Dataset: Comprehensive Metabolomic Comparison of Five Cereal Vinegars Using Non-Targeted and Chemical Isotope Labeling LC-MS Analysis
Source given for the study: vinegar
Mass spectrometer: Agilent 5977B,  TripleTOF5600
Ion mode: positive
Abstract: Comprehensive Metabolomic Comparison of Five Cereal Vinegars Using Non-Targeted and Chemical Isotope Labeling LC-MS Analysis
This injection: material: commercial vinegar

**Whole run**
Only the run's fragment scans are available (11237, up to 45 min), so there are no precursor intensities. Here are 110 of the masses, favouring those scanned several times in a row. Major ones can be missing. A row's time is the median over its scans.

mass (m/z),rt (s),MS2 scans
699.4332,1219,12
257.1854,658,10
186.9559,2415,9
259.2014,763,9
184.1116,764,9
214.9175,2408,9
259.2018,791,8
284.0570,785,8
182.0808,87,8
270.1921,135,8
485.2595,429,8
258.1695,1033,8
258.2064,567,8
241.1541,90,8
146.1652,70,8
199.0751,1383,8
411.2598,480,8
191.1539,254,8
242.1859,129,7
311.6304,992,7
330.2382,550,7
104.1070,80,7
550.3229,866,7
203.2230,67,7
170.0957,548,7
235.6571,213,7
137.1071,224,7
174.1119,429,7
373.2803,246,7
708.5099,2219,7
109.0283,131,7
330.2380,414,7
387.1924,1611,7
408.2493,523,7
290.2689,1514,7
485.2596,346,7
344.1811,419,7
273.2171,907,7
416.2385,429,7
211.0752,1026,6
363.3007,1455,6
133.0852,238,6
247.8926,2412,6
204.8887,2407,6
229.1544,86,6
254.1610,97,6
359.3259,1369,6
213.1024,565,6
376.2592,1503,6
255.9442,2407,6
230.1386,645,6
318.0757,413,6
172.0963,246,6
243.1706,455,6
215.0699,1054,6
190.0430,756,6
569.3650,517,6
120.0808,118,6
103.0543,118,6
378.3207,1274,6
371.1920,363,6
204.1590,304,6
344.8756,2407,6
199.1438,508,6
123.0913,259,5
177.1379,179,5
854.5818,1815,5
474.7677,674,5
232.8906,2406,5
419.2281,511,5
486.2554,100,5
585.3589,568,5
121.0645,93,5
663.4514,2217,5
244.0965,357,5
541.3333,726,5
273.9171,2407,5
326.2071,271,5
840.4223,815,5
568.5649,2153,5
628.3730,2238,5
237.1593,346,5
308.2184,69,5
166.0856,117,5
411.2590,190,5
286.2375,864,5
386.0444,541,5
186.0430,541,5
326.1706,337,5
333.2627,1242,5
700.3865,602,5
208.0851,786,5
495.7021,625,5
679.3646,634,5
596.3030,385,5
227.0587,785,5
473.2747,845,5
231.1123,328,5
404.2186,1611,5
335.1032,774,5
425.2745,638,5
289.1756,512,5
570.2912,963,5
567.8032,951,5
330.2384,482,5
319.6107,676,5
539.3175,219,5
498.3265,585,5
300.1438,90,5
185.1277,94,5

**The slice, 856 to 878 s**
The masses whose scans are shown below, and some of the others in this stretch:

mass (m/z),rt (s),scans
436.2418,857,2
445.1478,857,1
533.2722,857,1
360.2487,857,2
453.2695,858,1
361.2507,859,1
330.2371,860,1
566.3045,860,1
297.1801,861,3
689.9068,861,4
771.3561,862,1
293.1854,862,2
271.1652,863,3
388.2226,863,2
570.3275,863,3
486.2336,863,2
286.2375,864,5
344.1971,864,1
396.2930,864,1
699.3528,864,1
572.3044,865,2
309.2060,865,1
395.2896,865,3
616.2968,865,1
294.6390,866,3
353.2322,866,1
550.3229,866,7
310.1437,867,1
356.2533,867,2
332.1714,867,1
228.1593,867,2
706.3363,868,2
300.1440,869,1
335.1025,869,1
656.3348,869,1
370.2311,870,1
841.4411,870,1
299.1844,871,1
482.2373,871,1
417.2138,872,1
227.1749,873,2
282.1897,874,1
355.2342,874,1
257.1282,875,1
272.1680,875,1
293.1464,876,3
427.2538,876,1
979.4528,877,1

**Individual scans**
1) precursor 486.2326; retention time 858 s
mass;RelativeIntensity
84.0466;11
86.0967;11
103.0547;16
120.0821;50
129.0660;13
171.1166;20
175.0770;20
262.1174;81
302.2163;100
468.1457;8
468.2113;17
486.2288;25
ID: By mass alone: 171.1166 C13H15+, 129.0660 C5H9N2O2+, 103.0547 C8H7+, 86.0967 C5H12N+.

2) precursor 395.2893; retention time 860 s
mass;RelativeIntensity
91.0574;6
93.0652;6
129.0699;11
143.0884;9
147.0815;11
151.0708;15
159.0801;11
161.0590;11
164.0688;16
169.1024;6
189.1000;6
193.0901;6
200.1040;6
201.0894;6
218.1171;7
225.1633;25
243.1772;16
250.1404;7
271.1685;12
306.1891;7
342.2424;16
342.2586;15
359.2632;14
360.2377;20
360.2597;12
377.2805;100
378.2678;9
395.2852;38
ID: Tentative composition C22H39N2O4+. (p = 0.81).
Fragment ions: 377.2805 C22H37N2O3+ (loss of H2O); 342.2424 C22H32NO2+ (loss of 2 H2O + NH3); 169.1024 C13H13+; 161.0590 C10H9O2+; 159.0801 C11H11O+; 151.0708 C4H11N2O4+; 147.0815 C10H11O+; 129.0699 C10H9+; 93.0652 C2H9N2O2+

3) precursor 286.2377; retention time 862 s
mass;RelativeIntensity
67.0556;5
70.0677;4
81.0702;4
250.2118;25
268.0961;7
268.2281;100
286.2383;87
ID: C16H32NO3+; most likely C16H31NO3 as [M+H]+. No structure assigned. This scan alone may not settle the call. (p = 0.90).
Fragment ions: 286.2383 C16H32NO3+ precursor; 268.2281 C16H30NO2+ (loss of H2O); 81.0702 C6H9+
Chance of each structure for C16H31NO3 [M+H]+: CC1NC(CCCCCCCCCC(=O)O)CCC1O (in silico), p=13%; other, p=87%

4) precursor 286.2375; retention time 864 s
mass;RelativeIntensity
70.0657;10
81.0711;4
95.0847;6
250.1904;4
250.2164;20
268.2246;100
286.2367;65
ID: The ion is C16H32NO3+. This scan alone may not settle the call.

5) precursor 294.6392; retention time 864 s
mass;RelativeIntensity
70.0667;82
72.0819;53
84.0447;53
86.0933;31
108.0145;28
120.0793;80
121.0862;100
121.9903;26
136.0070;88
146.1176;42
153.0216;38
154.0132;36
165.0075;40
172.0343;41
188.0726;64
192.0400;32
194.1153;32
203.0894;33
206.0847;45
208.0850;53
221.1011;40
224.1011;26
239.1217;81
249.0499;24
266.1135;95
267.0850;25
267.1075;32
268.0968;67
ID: By mass alone: 84.0447 C4H6NO+, 72.0819 C4H10N+. Often a marker: 84.0447 (glutamate or glutamine fragment); isomers are possible.

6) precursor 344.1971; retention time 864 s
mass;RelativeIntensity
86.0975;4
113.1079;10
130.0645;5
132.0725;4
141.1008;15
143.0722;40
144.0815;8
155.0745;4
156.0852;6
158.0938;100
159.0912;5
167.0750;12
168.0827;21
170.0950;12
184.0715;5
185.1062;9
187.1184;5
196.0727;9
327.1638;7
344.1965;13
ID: C19H26N3O3+; most likely C19H25N3O3 as [M+H]+. No structure assigned. (p = 0.99).
Fragment ions: 344.1965 C19H26N3O3+ precursor; 196.0727 C8H10N3O3+; 184.0715 C7H10N3O3+; 159.0912 C10H11N2+; 144.0815 C10H10N+; 143.0722 C10H9N+•; 130.0645 C9H8N+; 113.1079 C6H13N2+; 86.0975 C5H12N+
Chance of each structure for C19H25N3O3 [M+H]+: CC(C)CC(NC(=O)C1Cc2c([nH]c3ccccc23)C(C)N1)C(=O)O (in silico), p=8%; CCC(C)C(NC(=O)C1Cc2c([nH]c3ccccc23)C(C)N1)C(=O)O (in silico), p=5%; other, p=87%

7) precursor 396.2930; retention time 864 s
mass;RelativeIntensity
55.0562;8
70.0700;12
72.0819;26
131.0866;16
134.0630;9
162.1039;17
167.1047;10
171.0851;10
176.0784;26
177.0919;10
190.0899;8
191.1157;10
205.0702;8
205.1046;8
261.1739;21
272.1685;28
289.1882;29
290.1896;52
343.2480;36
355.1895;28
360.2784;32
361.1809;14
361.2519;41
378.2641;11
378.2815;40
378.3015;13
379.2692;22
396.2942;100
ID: Neutral losses: NH3 to 379.2692. By mass alone: 131.0866 C10H11+, 72.0819 C4H10N+.

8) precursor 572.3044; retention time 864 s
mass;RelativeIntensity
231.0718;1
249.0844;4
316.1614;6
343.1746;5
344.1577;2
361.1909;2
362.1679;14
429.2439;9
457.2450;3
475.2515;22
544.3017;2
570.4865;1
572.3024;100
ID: C27H43N5NaO7+; most likely C27H43N5O7 as [M+Na]+. No structure assigned. (p = 0.98). Class: Polypeptides.
Fragment ions: 572.3024 C27H43N5NaO7+ precursor; 475.2515 C22H36N4NaO6+ (loss of C5H7NO)

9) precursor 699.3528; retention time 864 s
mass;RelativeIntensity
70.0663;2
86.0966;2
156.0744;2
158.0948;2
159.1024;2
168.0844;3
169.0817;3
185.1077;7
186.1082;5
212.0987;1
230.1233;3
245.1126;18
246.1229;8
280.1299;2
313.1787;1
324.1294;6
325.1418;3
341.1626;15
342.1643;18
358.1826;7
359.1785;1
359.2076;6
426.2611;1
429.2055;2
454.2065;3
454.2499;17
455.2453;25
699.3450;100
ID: By mass alone: 159.1024 C8H15O3+, 86.0966 C5H12N+, 70.0663 C4H8N+.

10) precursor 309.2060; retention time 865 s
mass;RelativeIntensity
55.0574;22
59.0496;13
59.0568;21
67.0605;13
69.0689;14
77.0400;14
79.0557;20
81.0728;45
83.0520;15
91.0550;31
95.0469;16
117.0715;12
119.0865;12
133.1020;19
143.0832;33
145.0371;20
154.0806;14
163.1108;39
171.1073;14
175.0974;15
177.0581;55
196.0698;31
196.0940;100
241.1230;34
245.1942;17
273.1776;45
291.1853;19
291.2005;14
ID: Tentative composition C18H29O4+. Much of the strong signal is not assigned to this ion.

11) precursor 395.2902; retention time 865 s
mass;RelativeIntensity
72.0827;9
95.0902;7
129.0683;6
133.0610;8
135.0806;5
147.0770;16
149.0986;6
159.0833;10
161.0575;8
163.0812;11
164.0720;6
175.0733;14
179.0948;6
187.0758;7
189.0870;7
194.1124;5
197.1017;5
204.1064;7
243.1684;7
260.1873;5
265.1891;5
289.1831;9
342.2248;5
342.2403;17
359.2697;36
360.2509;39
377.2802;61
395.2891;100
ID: Tentative composition C22H39N2O4+. This scan alone may not settle the call.

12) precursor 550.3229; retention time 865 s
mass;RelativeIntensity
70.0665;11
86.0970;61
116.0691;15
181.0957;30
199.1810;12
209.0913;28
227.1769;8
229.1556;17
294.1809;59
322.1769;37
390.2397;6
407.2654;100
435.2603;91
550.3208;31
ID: Comes out with scan 8, and the two masses fit one molecule, C27H43N5O7, as [M+Na]+ there and [M+H]+ here. So this ion is probably C27H44N5O7+.
Fragment ions: 550.3208 C27H44N5O7+ precursor; 435.2603 C22H35N4O5+; 407.2654 C21H35N4O4+; 390.2397 C21H32N3O4+; 322.1769 C16H24N3O4+; 294.1809 C15H24N3O3+; 229.1556 C11H21N2O3+; 227.1769 C12H23N2O2+; 199.1810 C11H23N2O+; 86.0970 C5H12N+
Chance of each structure for C27H43N5O7 [M+H]+: CCC(C)C(NC(=O)C1CCCN1C(=O)C1CCC(=O)N1)C(=O)NC(C(=O)N1CCCC1C(=O)O)C(C)CC (in silico), p=11%; other, p=89%

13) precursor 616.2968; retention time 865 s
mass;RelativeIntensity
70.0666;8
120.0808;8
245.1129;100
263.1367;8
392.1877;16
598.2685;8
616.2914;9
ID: C30H42N5O9+; most likely C30H41N5O9 as [M+H]+. No structure assigned. (p = 0.95). Class: Polypeptides.
Fragment ions: 392.1877 C24H26NO4+; 245.1129 C10H17N2O5+; 120.0808 C8H10N+
Chance of each structure for C30H41N5O9 [M+H]+: CCC(C)C(NC(=O)C1CCC(=O)N1)C(=O)NC(Cc1ccccc1)C(=O)N1CCCC1C(=O)NC(CCC(=O)O)C(=O)O (in silico), p=10%; CC(C)CC(NC(=O)C1CCC(=O)N1)C(=O)NC(Cc1ccccc1)C(=O)N1CCCC1C(=O)NC(CCC(=O)O)C(=O)O (in silico), p=3%; other, p=87%

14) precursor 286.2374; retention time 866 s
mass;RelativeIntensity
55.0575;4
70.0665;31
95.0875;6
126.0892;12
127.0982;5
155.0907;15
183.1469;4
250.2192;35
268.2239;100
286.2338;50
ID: The ion is C16H32NO3+. This scan alone may not settle the call.

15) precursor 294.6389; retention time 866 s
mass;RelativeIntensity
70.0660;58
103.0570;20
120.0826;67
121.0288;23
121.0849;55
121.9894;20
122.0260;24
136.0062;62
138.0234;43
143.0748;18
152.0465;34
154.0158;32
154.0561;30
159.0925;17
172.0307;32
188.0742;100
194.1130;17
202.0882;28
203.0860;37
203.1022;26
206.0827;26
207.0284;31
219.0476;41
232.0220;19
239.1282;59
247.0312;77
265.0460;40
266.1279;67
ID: By mass alone: 70.0660 C4H8N+. Often a marker: 70.0660 (proline immonium); isomers are possible.

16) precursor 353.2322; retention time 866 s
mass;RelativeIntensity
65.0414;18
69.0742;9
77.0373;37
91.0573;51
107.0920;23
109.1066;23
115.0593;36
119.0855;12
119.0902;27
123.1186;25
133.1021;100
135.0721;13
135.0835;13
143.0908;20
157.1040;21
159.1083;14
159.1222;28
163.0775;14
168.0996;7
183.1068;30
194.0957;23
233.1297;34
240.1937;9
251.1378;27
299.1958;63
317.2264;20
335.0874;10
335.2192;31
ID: Tentative composition C20H33O5+.

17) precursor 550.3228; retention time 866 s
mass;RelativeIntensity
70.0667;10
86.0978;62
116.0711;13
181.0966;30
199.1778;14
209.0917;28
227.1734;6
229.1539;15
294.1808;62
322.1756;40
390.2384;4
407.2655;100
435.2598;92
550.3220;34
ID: Appears at about the same time as scan 8, and the two masses fit one molecule, C27H43N5O7, as [M+Na]+ there and [M+H]+ here. The ion is then C27H44N5O7+.
Fragment ions: 550.3220 C27H44N5O7+ precursor; 435.2598 C22H35N4O5+; 407.2655 C21H35N4O4+; 390.2384 C21H32N3O4+; 322.1756 C16H24N3O4+; 294.1808 C15H24N3O3+; 209.0917 C10H13N2O3+; 181.0966 C9H13N2O2+; 116.0711 C5H10NO2+
Chance of each structure for C27H43N5O7 [M+H]+: CCC(C)C(NC(=O)C1CCCN1C(=O)C1CCC(=O)N1)C(=O)NC(C(=O)N1CCCC1C(=O)O)C(C)CC (in silico), p=11%; other, p=89%

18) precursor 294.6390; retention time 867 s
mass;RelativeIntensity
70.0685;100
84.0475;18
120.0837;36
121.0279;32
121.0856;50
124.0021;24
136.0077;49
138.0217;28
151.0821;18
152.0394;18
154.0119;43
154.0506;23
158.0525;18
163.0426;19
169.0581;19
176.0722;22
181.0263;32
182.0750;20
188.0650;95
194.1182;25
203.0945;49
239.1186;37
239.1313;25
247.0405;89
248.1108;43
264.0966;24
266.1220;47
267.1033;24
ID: No annotation.

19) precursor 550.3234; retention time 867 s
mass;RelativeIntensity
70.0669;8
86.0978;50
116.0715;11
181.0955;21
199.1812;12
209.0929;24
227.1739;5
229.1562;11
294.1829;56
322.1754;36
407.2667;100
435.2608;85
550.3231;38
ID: Comes out with scan 8, and together they fit one molecule, C27H43N5O7, as [M+Na]+ there and [M+H]+ here. So this ion is probably C27H44N5O7+.
Fragment ions: 550.3231 C27H44N5O7+ precursor; 435.2608 C22H35N4O5+; 407.2667 C21H35N4O4+; 322.1754 C16H24N3O4+; 294.1829 C15H24N3O3+; 229.1562 C11H21N2O3+; 209.0929 C10H13N2O3+; 199.1812 C11H23N2O+; 116.0715 C5H10NO2+
Chance of each structure for C27H43N5O7 [M+H]+: CCC(C)C(NC(=O)C1CCCN1C(=O)C1CCC(=O)N1)C(=O)NC(C(=O)N1CCCC1C(=O)O)C(C)CC (in silico), p=11%; other, p=89%

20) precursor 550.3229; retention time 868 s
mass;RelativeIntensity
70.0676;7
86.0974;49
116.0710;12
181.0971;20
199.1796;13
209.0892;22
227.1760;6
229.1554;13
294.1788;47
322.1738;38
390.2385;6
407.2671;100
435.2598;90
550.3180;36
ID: Comes out with scan 8, and the two masses fit one molecule, C27H43N5O7, as [M+Na]+ there and [M+H]+ here. That would make the ion C27H44N5O7+.
Fragment ions: 550.3180 C27H44N5O7+ precursor; 435.2598 C22H35N4O5+; 407.2671 C21H35N4O4+; 390.2385 C21H32N3O4+; 322.1738 C11H24N5O6+; 294.1788 C10H24N5O5+; 229.1554 C11H21N2O3+; 227.1760 C12H23N2O2+; 209.0892 C5H13N4O5+; 181.0971 C9H13N2O2+; 116.0710 C5H10NO2+; 86.0974 C5H12N+
Chance of each structure for C27H43N5O7 [M+H]+: CCC(C)C(NC(=O)C1CCCN1C(=O)C1CCC(=O)N1)C(=O)NC(C(=O)N1CCCC1C(=O)O)C(C)CC (in silico), p=11%; other, p=89%

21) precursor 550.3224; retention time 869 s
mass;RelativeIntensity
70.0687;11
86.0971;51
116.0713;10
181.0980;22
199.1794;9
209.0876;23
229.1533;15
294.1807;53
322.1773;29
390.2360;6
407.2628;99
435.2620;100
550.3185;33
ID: Comes out with scan 8, and together they fit one molecule, C27H43N5O7, as [M+Na]+ there and [M+H]+ here. The ion is then C27H44N5O7+.
Fragment ions: 550.3185 C27H44N5O7+ precursor; 435.2620 C22H35N4O5+; 390.2360 C16H32N5O6+; 322.1773 C16H24N3O4+; 294.1807 C15H24N3O3+; 209.0876 C5H13N4O5+; 181.0980 C9H13N2O2+; 116.0713 C5H10NO2+; 86.0971 C5H12N+
Chance of each structure for C27H43N5O7 [M+H]+: CCC(C)C(NC(=O)C1CCCN1C(=O)C1CCC(=O)N1)C(=O)NC(C(=O)N1CCCC1C(=O)O)C(C)CC (in silico), p=11%; other, p=89%

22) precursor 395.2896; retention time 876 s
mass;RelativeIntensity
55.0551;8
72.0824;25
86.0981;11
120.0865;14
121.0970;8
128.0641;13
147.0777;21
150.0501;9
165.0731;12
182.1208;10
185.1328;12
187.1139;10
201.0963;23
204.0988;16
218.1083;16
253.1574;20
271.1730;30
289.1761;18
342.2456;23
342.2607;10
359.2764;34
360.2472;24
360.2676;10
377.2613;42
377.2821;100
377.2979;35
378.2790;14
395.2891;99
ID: Tentative composition C22H39N2O4+.

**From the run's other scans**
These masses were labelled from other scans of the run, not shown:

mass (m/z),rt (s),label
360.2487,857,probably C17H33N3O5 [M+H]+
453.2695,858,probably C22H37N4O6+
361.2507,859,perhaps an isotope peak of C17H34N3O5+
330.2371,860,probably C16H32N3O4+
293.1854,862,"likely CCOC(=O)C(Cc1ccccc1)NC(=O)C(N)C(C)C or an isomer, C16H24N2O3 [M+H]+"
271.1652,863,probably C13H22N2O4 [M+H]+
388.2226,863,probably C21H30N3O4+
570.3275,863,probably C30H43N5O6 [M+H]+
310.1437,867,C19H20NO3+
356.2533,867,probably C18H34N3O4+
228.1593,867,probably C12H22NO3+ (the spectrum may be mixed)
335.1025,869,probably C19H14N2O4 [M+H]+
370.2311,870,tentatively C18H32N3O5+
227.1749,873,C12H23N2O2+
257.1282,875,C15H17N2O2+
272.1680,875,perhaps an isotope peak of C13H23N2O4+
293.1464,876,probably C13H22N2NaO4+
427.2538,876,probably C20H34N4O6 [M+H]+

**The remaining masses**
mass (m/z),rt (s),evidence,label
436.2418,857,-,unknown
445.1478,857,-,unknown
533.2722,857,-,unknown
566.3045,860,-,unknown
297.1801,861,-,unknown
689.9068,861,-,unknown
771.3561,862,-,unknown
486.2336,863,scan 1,unknown
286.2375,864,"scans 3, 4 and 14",probably C16H31NO3 [M+H]+
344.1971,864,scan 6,probably C19H25N3O3 [M+H]+
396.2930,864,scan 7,unknown
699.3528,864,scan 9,unknown
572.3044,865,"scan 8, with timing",probably [M+Na]+ of the molecule that gives 550.3229 (C27H43N5O7)
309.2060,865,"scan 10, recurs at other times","tentatively C18H29O4+ (the spectrum may be mixed) (perhaps background, or a peak's tail)"
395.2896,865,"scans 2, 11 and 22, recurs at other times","tentatively C22H39N2O4+ (perhaps background, or a peak's tail)"
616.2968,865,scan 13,probably C30H41N5O9 [M+H]+
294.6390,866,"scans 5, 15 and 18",unknown
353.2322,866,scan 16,tentatively C20H33O5+
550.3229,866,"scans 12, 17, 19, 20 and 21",probably C27H43N5O7 [M+H]+
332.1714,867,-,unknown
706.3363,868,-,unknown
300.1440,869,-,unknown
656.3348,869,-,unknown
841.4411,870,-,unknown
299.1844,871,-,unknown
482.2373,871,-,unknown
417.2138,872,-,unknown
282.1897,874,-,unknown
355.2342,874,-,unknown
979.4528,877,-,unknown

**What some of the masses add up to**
- At 866 s, 2 masses probably come from one molecule, C27H43N5O7: 550.3229 [M+H]+ and 572.3044 [M+Na]+.